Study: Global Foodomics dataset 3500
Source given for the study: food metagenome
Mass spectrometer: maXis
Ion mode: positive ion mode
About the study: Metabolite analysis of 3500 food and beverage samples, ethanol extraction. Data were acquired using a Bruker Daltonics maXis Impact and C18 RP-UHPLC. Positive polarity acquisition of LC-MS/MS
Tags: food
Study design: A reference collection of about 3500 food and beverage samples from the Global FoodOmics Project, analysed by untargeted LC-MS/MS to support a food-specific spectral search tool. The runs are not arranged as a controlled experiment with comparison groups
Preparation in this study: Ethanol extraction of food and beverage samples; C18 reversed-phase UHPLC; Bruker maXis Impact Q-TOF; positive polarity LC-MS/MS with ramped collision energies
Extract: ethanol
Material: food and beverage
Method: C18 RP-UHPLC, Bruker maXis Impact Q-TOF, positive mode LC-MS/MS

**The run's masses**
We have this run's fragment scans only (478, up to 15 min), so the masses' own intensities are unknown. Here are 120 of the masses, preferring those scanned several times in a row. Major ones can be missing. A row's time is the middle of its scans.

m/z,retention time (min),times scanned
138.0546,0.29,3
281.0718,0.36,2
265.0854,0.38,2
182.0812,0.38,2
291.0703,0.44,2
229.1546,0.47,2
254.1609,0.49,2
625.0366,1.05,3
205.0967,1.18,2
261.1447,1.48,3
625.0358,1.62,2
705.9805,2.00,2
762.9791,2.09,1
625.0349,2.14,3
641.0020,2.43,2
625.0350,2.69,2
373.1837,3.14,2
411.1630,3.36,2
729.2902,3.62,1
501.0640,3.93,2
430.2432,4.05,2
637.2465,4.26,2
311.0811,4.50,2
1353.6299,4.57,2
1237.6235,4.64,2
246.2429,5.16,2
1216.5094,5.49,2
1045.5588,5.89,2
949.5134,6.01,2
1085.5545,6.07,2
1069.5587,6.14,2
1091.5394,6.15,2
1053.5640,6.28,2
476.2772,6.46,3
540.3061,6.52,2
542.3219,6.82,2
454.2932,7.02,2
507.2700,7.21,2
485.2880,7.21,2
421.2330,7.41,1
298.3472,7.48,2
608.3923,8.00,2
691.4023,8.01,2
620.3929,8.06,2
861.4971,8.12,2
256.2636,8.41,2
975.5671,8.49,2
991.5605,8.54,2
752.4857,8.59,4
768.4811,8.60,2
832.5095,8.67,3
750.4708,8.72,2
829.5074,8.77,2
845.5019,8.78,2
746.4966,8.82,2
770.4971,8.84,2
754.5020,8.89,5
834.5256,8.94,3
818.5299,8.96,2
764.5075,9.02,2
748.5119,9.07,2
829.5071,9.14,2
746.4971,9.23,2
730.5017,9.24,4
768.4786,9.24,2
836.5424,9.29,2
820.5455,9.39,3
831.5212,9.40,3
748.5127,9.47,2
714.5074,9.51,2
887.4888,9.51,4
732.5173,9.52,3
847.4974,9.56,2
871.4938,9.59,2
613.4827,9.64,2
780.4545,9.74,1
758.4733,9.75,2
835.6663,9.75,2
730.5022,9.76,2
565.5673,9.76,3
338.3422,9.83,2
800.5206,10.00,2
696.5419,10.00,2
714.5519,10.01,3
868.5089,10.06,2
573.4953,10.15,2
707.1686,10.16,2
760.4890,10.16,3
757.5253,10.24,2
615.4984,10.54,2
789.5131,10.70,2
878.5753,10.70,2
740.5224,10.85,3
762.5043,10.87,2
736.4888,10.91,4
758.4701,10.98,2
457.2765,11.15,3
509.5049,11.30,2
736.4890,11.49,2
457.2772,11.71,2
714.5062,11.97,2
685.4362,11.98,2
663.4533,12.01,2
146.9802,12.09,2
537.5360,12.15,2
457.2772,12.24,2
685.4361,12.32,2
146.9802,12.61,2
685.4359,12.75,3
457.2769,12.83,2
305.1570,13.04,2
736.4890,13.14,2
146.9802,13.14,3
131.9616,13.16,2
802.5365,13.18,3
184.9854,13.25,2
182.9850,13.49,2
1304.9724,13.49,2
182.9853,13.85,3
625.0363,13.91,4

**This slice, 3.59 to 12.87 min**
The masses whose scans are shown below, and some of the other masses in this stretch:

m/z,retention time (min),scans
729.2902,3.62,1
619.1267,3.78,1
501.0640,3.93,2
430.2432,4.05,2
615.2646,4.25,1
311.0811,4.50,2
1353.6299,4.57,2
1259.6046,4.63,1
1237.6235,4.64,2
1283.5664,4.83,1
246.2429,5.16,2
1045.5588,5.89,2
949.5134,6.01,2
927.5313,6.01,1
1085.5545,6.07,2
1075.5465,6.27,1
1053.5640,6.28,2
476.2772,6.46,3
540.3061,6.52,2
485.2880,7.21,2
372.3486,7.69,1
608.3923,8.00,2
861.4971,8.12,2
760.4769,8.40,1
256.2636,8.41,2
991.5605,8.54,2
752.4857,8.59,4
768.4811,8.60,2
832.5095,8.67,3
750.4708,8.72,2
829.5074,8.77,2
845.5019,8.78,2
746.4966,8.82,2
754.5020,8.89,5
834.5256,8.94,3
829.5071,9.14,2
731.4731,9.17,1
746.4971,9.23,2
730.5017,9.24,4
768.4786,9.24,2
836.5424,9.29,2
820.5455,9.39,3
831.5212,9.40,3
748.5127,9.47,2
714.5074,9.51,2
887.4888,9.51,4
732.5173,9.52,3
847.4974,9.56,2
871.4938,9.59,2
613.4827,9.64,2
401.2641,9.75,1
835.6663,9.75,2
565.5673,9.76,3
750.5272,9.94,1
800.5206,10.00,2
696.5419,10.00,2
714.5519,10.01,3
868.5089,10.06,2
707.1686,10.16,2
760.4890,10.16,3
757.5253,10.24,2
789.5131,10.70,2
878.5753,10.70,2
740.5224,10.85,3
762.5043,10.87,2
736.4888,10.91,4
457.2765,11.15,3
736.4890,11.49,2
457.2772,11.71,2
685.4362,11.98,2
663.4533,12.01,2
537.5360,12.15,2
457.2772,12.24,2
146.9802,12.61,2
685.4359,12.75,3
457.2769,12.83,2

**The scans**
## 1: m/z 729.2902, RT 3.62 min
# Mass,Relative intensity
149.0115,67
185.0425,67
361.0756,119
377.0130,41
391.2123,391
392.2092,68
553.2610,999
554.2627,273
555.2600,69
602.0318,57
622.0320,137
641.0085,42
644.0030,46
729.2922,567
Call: C32H50NaO17+; most likely C32H50O17 as [M+Na]+. No structure assigned. (p = 0.70).
Peak assignments:
- 185.0425 C6H10NaO5+
- 361.0756 C14H17O11+
- 377.0130 C16H9O11+
- 391.2123 C22H31O6+
- 553.2610 C26H42NaO11+
- 729.2922 C32H50NaO17+ (precursor)

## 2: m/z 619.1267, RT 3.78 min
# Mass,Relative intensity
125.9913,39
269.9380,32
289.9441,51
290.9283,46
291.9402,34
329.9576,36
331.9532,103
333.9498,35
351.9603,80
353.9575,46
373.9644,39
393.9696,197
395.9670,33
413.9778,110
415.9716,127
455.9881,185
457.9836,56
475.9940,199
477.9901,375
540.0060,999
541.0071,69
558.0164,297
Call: Reads as inorganic or metal-containing ion. (p = 0.80)

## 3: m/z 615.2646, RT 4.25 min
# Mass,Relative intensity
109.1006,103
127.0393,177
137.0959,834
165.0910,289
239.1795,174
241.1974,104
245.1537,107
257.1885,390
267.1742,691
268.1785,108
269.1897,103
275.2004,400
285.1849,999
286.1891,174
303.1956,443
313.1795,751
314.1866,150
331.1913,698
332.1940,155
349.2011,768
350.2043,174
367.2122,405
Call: C29H43O14+; most likely C29H42O14 as [M+H]+. No structure assigned. (p = 0.79).
Peak assignments:
- 109.1006 C8H13+
- 127.0393 C6H7O3+
- 137.0959 C9H13O+
- 165.0910 C10H13O2+
- 239.1795 C18H23+
- 245.1537 C16H21O2+
- 267.1742 C19H23O+
- 269.1897 C19H25O+
- 275.2004 C18H27O2+
- 285.1849 C19H25O2+
- 303.1956 C19H27O3+
- 313.1795 C20H25O3+
- 314.1866 C20H26O3+•
- 331.1913 C20H27O4+
- 349.2011 C20H29O5+
- 367.2122 C20H31O6+

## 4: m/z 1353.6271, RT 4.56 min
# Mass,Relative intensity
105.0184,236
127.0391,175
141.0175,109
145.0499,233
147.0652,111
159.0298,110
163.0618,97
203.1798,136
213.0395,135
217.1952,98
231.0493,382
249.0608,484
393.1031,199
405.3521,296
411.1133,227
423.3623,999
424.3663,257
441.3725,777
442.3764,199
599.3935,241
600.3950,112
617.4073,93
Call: Ion formula probably C63H101O31+. (p = 0.83). Likely class: Prenol lipids.
Peak assignments:
- 105.0184 C3H5O4+
- 127.0391 C6H7O3+
- 141.0175 C6H5O4+
- 145.0499 C6H9O4+
- 147.0652 C6H11O4+
- 203.1798 C15H23+
- 213.0395 C9H9O6+
- 217.1952 C16H25+
- 231.0493 C9H11O7+
- 249.0608 C9H13O8+
- 393.1031 C15H21O12+
- 405.3521 C30H45+
- 411.1133 C15H23O13+
- 423.3623 C30H47O+
- 441.3725 C30H49O2+

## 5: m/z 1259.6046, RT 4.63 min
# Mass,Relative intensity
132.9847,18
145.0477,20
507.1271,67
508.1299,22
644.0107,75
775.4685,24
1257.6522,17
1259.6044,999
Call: Ion formula probably C59H96NaO27+.

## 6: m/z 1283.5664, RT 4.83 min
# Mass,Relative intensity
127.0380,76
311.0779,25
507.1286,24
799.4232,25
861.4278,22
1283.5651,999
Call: Ion formula probably C60H92NaO28+. This ion alone may not settle the call. (p = 0.87).
Peak assignments:
- 127.0380 C6H7O3+
- 507.1286 C27H23O10+
- 1283.5651 C60H92NaO28+ (precursor)

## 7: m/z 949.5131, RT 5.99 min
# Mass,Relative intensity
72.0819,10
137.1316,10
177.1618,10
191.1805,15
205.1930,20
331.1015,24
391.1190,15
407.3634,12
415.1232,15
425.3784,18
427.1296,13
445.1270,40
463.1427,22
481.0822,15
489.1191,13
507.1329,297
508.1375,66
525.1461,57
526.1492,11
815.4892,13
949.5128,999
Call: [M+Na]+ of C48H78O17; a weak lead is CC1OC(OC2C(OC3C(OC4CCC5(C)C(CCC6(C)C5CC=C5C7CC(C)(C)CC(O)C7(C)CCC56C)C4(C)C)OC(C(=O)O)C(O)C3O)OC(CO)C(O)C2O)C(O)C(O)C1O or something close to it. (p = 0.61). Likely class: Organooxygen compounds.
Peak assignments:
- 331.1015 C14H19O9+
- 391.1190 C23H19O6+
- 415.1232 C18H23O11+
- 425.3784 C30H49O+
- 525.1461 C20H29O16+
- 815.4892 C44H72NaO12+
- 949.5128 C48H78NaO17+ (precursor)

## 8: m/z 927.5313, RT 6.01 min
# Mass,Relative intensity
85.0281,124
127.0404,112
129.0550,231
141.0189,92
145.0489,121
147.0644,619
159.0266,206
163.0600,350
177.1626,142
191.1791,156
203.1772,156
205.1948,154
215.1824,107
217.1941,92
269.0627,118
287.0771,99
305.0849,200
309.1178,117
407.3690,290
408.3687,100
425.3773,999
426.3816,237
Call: Elutes with scan 7, and together they fit one molecule, C48H78O17, as [M+Na]+ there and [M+H]+ here. That would make the ion C48H79O17+.
Peak assignments:
- 85.0281 C4H5O2+
- 129.0550 C6H9O3+
- 141.0189 C6H5O4+
- 145.0489 C6H9O4+
- 147.0644 C6H11O4+
- 163.0600 C6H11O5+
- 191.1791 C14H23+
- 205.1948 C15H25+
- 217.1941 C16H25+
- 287.0771 C12H15O8+
- 309.1178 C12H21O9+
- 425.3773 C30H49O+

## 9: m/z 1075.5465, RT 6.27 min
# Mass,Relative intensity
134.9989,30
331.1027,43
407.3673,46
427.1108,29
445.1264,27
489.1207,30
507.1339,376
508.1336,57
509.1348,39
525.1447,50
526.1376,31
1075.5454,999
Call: Ion formula probably C54H84NaO20+. This ion alone may not settle the call. (p = 0.79).
Peak assignments:
- 331.1027 C14H19O9+
- 407.3673 C30H47+
- 489.1207 C18H26NaO14+
- 508.1336 C25H25NaO10+•
- 1075.5454 C54H84NaO20+ (precursor)

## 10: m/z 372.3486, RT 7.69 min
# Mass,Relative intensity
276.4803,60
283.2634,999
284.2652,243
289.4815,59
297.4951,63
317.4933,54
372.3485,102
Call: [M]+ of C22H46NO3; probably 2-hexadecanoyloxyethyl-(2-hydroxyethyl)-dimethylazanium, CCCCCCCCCCCCCCCC(=O)OCC[N+](C)(C)CCO or a near isomer. (p = 0.82).
Peak assignments:
- 283.2634 C18H35O2+ loss of C4H11NO
- 372.3485 C22H46NO3+ (precursor)

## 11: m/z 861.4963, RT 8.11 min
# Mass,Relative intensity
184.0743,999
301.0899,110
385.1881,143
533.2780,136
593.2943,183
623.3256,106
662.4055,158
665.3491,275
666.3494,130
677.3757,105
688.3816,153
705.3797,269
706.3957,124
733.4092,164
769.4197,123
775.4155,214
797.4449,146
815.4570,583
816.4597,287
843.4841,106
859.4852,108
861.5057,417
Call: Losses from the precursor: H2O to 843.4841. No confident formula. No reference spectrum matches.

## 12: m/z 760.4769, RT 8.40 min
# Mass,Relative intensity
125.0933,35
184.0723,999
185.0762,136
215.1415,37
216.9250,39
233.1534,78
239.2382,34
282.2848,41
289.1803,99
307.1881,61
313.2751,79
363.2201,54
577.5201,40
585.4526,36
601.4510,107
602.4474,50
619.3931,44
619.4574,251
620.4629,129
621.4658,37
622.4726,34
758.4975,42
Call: Ion formula probably C39H71NO11P+. (p = 0.55).
Peak assignments:
- 184.0723 C5H15NO4P+
- 233.1534 C15H21O2+
- 289.1803 C18H25O3+
- 577.5201 C37H69O4+
- 619.4574 C37H63O7+
- 620.4629 C33H67NO7P+

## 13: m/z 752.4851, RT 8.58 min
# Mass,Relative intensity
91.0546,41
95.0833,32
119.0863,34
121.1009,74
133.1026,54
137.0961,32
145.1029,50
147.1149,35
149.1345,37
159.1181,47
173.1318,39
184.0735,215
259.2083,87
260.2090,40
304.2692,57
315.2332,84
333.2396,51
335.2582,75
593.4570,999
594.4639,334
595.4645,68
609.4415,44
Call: Ion formula probably C41H71NO9P+. (p = 0.74).
Peak assignments:
- 91.0546 C7H7+
- 121.1009 C9H13+
- 184.0735 C5H15NO4P+
- 335.2582 C21H35O3+
- 593.4570 C39H61O4+
- 594.4639 C35H65NO4P+
- 609.4415 C39H62O3P+

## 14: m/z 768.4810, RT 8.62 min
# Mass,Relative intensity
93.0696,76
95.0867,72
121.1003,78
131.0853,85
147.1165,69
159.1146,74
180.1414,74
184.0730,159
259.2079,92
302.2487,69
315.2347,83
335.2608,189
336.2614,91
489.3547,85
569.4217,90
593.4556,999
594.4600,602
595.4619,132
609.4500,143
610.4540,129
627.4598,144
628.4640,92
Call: Ion formula probably C41H71NO10P+. (p = 0.65).
Peak assignments:
- 93.0696 C7H9+
- 121.1003 C9H13+
- 131.0853 C10H11+
- 147.1165 C11H15+
- 184.0730 C5H15NO4P+
- 302.2487 C20H32NO+
- 335.2608 C24H33N+•
- 569.4217 C36H57O5+

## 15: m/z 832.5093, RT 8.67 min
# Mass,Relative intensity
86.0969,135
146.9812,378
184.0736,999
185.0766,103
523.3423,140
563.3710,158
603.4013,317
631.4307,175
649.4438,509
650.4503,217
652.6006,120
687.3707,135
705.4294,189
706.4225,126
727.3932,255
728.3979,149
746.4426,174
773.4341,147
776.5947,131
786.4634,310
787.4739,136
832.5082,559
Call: Ion formula probably C44H76NNaO10P+. (p = 0.52).
Peak assignments:
- 86.0969 C5H12N+
- 146.9812 C2H5NaO4P+
- 523.3423 C33H47O5+
- 650.4503 C35H66NNaO6P+
- 705.4294 C43H62O6P+
- 773.4341 C41H67NaO10P+ loss of C3H9N
- 787.4739 C42H71NNaO9P+•
- 832.5082 C44H76NNaO10P+ (precursor)

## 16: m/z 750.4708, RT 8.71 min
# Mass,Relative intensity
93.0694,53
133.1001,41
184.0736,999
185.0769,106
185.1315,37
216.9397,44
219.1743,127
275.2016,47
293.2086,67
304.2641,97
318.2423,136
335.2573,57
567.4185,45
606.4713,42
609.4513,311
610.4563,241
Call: Ion formula probably C41H69NO9P+. (p = 0.87). Likely class: Glycerophospholipids.
Peak assignments:
- 93.0694 C7H9+
- 133.1001 C10H13+
- 184.0736 C5H15NO4P+
- 219.1743 C15H23O+
- 275.2016 C18H27O2+
- 304.2641 C20H34NO+
- 318.2423 C20H32NO2+
- 335.2573 C21H35O3+
- 606.4713 C36H64NO6+
- 609.4513 C39H61O5+

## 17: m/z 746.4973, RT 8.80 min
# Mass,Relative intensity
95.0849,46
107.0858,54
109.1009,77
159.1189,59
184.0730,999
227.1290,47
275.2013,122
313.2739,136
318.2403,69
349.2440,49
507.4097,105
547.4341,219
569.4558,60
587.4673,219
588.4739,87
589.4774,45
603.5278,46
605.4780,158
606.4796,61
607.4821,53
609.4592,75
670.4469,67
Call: Ion formula probably C39H73NO10P+. (p = 0.80). Likely class: Glycerophospholipids.
Peak assignments:
- 95.0849 C7H11+
- 107.0858 C8H11+
- 109.1009 C8H13+
- 184.0730 C5H15NO4P+
- 275.2013 C18H27O2+
- 313.2739 C19H37O3+
- 547.4341 C34H59O5+
- 587.4673 C37H63O5+
- 588.4739 C33H67NO5P+
- 605.4780 C37H65O6+
- 607.4821 C37H68O4P+

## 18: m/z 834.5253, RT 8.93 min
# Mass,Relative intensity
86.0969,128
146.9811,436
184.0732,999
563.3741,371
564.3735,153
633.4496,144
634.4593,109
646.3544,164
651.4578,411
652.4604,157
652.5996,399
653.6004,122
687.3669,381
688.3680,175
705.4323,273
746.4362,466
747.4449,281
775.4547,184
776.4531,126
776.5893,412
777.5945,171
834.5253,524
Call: Ion formula probably C44H78NNaO10P+. A better scan would help confirm this. (p = 0.71).
Peak assignments:
- 86.0969 C5H12N+
- 146.9811 C2H5NaO4P+
- 746.4362 C39H66NNaO9P+ loss of C5H12O
- 747.4449 C39H67NNaO9P+•
- 775.4547 C41H69NaO10P+ loss of C3H9N
- 834.5253 C44H78NNaO10P+ (precursor)

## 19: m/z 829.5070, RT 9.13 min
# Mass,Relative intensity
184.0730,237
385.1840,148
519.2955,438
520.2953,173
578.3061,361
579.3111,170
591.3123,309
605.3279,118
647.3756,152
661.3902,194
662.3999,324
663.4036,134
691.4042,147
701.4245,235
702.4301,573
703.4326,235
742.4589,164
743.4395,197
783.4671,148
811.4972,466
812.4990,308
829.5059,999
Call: Losses from the precursor: H2O to 811.4972, C2H6O to 783.4671. No confident formula. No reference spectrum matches.

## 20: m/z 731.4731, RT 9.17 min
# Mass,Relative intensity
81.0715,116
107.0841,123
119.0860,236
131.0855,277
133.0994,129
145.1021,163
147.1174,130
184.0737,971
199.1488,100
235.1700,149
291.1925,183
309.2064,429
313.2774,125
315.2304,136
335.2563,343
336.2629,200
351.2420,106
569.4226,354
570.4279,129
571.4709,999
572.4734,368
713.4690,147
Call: Low-mass fragments fit 147.1174 C11H15+, 131.0855 C10H11+, 119.0860 C9H11+. No confident formula. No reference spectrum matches.

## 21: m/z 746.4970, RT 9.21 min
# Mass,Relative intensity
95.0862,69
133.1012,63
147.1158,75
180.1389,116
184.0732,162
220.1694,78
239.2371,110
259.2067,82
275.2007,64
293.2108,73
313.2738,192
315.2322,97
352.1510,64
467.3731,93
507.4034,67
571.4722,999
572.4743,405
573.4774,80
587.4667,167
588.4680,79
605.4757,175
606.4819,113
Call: Losses from the precursor: C2H8NO4P to 605.4757. Low-mass fragments fit 133.1012 C10H13+, 95.0862 C7H11+. No confident formula. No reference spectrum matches.

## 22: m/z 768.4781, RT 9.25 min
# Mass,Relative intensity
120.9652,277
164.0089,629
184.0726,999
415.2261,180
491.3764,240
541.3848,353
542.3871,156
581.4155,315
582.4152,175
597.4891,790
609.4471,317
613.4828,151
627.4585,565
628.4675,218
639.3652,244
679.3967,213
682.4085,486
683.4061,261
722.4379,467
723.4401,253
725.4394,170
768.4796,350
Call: Losses from the precursor: C2H6O to 722.4379, C2H8NO4P to 627.4585. No confident formula. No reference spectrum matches.

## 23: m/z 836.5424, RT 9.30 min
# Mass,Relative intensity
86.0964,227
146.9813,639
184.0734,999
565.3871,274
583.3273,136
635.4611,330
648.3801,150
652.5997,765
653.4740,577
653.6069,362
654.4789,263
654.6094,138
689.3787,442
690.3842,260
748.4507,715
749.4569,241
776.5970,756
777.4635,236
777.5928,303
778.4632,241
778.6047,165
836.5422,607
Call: Ion formula probably C44H80NNaO10P+. (p = 0.64).
Peak assignments:
- 86.0964 C5H12N+
- 146.9813 C2H5NaO4P+
- 583.3273 C30H50NO8P+•
- 652.5997 C42H79NNaO2+
- 748.4507 C39H68NNaO9P+ loss of C5H12O
- 778.4632 C40H70NNaO10P+ loss of C4H10
- 836.5422 C44H80NNaO10P+ (precursor)

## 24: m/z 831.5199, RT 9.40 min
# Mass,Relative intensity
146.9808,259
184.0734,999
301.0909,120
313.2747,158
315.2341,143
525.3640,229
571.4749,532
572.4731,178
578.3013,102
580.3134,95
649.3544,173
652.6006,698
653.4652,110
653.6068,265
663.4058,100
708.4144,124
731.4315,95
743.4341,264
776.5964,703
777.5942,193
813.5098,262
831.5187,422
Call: Losses from the precursor: H2O to 813.5098. No confident formula. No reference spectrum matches.

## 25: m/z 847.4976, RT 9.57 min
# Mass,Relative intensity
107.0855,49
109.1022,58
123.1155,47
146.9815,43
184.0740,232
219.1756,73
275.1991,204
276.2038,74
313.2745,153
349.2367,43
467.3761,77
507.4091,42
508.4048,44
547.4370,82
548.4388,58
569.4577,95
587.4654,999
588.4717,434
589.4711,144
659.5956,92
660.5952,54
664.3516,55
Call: Probably PI 34:4;O, C43H75O14P, as [M+H]+. (p = 0.85).
Peak assignments:
- 107.0855 C8H11+
- 313.2745 C19H37O3+
- 349.2367 C21H33O4+
- 547.4370 C34H59O5+
- 569.4577 C37H61O4+
- 587.4654 C37H63O5+

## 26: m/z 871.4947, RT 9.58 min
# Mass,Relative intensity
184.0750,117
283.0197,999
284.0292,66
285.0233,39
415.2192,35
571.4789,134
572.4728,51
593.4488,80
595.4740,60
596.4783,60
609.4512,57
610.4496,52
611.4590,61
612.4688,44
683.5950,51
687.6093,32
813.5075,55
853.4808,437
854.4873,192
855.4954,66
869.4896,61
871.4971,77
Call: Probably PI 34:3;O, C43H77O14P, as [M+Na]+. (p = 0.73).
Peak assignments:
- 283.0197 C6H13NaO9P+
- 595.4740 C39H63O4+
- 853.4808 C43H75NaO13P+ loss of H2O
- 871.4971 C43H77NaO14P+ (precursor)

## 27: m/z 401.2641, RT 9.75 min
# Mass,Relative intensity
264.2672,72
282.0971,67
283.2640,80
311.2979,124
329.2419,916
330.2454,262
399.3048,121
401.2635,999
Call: Formula candidates: C20H37N2O6+ 0.09. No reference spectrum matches.

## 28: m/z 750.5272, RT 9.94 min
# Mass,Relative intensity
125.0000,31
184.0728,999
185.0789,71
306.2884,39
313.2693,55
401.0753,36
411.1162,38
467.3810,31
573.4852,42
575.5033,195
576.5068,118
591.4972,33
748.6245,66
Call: Probably PS 33:0, C39H76NO10P, as [M+H]+. (p = 0.74).
Peak assignments:
- 184.0728 C5H15NO4P+
- 573.4852 C37H65O4+
- 575.5033 C37H67O4+

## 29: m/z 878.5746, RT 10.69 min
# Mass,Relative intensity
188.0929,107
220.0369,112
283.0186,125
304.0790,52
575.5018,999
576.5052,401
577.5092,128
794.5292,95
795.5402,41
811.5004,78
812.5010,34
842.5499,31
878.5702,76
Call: [M+H]+ of C45H84NO13P; a weak lead is CCCCCC=CCC=CCCCCCCCC(=O)OC(COC(=O)CCCCCCCCCCCCCCC)COP(=O)(O)OCCNCC1(O)OCC(O)C(O)C1O or something close to it. (p = 0.59). Likely class: Glycerophospholipids.
Peak assignments:
- 220.0369 C7H11NO5P+
- 304.0790 C8H19NO9P+
- 575.5018 C37H67O4+
- 878.5702 C45H85NO13P+ (precursor)

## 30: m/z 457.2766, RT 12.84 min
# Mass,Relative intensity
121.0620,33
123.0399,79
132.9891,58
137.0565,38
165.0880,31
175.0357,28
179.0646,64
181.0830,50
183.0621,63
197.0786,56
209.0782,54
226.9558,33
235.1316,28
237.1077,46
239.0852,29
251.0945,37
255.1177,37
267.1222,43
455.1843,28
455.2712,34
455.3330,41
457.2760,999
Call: Ion formula probably C22H42NaO8+. A better scan would help confirm this.

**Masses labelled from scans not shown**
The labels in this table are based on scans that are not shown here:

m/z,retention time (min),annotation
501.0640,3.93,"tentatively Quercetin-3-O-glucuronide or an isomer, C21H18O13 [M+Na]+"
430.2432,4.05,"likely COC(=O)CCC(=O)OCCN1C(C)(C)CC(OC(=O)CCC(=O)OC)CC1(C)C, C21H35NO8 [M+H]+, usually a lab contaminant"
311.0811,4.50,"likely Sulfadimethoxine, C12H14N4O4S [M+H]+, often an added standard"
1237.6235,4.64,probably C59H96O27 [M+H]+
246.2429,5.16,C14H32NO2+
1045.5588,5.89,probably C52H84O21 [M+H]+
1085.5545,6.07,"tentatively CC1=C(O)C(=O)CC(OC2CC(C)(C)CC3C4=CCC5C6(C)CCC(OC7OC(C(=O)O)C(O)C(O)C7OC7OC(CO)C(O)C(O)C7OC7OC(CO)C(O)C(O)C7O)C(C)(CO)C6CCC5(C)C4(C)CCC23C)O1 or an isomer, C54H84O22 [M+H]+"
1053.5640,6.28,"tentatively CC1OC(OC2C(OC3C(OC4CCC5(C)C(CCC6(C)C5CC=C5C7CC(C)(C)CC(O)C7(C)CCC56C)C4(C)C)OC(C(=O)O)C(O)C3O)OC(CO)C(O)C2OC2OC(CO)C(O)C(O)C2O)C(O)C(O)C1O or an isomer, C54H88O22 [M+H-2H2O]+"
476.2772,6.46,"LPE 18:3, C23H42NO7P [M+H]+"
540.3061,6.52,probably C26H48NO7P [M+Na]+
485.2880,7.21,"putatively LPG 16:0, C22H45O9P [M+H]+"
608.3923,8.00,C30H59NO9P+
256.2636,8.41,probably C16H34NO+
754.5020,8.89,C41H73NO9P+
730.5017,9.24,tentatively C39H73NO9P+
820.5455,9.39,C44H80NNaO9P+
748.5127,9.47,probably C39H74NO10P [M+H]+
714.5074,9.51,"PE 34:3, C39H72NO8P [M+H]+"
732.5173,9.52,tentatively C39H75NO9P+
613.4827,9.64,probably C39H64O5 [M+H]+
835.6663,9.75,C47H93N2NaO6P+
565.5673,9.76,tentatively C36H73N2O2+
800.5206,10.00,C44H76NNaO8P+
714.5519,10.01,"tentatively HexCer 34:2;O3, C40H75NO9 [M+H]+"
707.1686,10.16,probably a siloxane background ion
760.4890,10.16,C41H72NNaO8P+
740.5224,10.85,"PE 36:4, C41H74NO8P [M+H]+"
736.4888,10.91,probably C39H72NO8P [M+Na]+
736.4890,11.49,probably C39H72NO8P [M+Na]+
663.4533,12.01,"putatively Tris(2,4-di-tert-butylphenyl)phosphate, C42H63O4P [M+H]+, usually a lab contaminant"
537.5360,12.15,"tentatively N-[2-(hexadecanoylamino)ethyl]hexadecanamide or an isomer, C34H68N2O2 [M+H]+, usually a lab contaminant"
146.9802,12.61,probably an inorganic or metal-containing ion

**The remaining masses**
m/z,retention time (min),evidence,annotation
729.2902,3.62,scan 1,probably C32H50O17 [M+Na]+
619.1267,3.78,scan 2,probably an inorganic or metal-containing ion
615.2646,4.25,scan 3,probably C29H42O14 [M+H]+
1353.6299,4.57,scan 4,tentatively C63H101O31+
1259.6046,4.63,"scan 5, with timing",probably [M+Na]+ of the molecule that gives 1237.6235 (C59H96O27)
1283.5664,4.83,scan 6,tentatively C60H92NaO28+
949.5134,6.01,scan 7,"tentatively CC1OC(OC2C(OC3C(OC4CCC5(C)C(CCC6(C)C5CC=C5C7CC(C)(C)CC(O)C7(C)CCC56C)C4(C)C)OC(C(=O)O)C(O)C3O)OC(CO)C(O)C2O)C(O)C(O)C1O or an isomer, C48H78O17 [M+Na]+"
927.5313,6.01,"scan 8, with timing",probably [M+H]+ of the molecule that gives 949.5134 (C48H78O17)
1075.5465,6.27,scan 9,tentatively C54H84NaO20+
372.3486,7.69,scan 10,"likely 2-hexadecanoyloxyethyl-(2-hydroxyethyl)-dimethylazanium or an isomer, C22H46NO3 [M]+"
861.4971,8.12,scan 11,unlabelled
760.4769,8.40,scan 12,tentatively C39H71NO11P+
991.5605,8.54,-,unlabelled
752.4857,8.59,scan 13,tentatively C41H71NO9P+
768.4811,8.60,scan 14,tentatively C41H71NO10P+
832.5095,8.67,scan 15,tentatively C44H76NNaO10P+
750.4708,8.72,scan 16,tentatively C41H69NO9P+
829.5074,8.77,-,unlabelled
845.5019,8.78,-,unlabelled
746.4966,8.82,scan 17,tentatively C39H73NO10P+
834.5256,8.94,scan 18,tentatively C44H78NNaO10P+
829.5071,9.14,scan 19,unlabelled
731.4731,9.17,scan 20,unlabelled
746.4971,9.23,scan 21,unlabelled
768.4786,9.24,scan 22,unlabelled
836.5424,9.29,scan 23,tentatively C44H80NNaO10P+
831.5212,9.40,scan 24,unlabelled
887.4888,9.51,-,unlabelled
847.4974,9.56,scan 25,"likely PI 34:4;O, C43H75O14P [M+H]+"
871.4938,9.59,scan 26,"likely PI 34:3;O, C43H77O14P [M+Na]+"
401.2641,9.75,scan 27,unlabelled
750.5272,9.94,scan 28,"likely PS 33:0, C39H76NO10P [M+H]+"
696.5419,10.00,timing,probably [M+H-H2O]+ of the molecule that gives 714.5519 (tentatively HexCer 34:2;O3)
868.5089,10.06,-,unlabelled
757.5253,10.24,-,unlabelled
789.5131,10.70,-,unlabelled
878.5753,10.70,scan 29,"tentatively CCCCCC=CCC=CCCCCCCCC(=O)OC(COC(=O)CCCCCCCCCCCCCCC)COP(=O)(O)OCCNCC1(O)OCC(O)C(O)C1O or an isomer, C45H84NO13P [M+H]+"
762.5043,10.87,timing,probably [M+Na]+ of the molecule that gives 740.5224 (PE 36:4)
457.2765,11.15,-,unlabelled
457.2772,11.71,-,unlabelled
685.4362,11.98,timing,"probably [M+Na]+ of the molecule that gives 663.4533 (putatively Tris(2,4-di-tert-butylphenyl)phosphate), usually a lab contaminant"
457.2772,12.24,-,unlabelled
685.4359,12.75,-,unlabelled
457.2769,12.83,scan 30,tentatively C22H42NaO8+

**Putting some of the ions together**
- At 4.64 min, 2 masses probably come from one molecule, C59H96O27: 1237.6235 [M+H]+ and 1259.6046 [M+Na]+.
- At 6.01 min, 2 masses probably come from one molecule, tentatively CC1OC(OC2C(OC3C(OC4CCC5(C)C(CCC6(C)C5CC=C5C7CC(C)(C)CC(O)C7(C)CCC56C)C4(C)C)OC(C(=O)O)C(O)C3O)OC(CO)C(O)C2O)C(O)C(O)C1O or an isomer (C48H78O17): 949.5134 [M+Na]+ and 927.5313 [M+H]+.
- At 10.01 min, 2 masses probably come from one molecule, tentatively HexCer 34:2;O3 (C40H75NO9): 714.5519 [M+H]+ and 696.5419 [M+H-H2O]+.
- At 10.85 min, 2 masses probably come from one molecule, PE 36:4 (C41H74NO8P): 740.5224 [M+H]+ and 762.5043 [M+Na]+.
- At 12.01 min, 2 masses probably come from one molecule, putatively Tris(2,4-di-tert-butylphenyl)phosphate (C42H63O4P), usually a lab contaminant: 663.4533 [M+H]+ and 685.4362 [M+Na]+.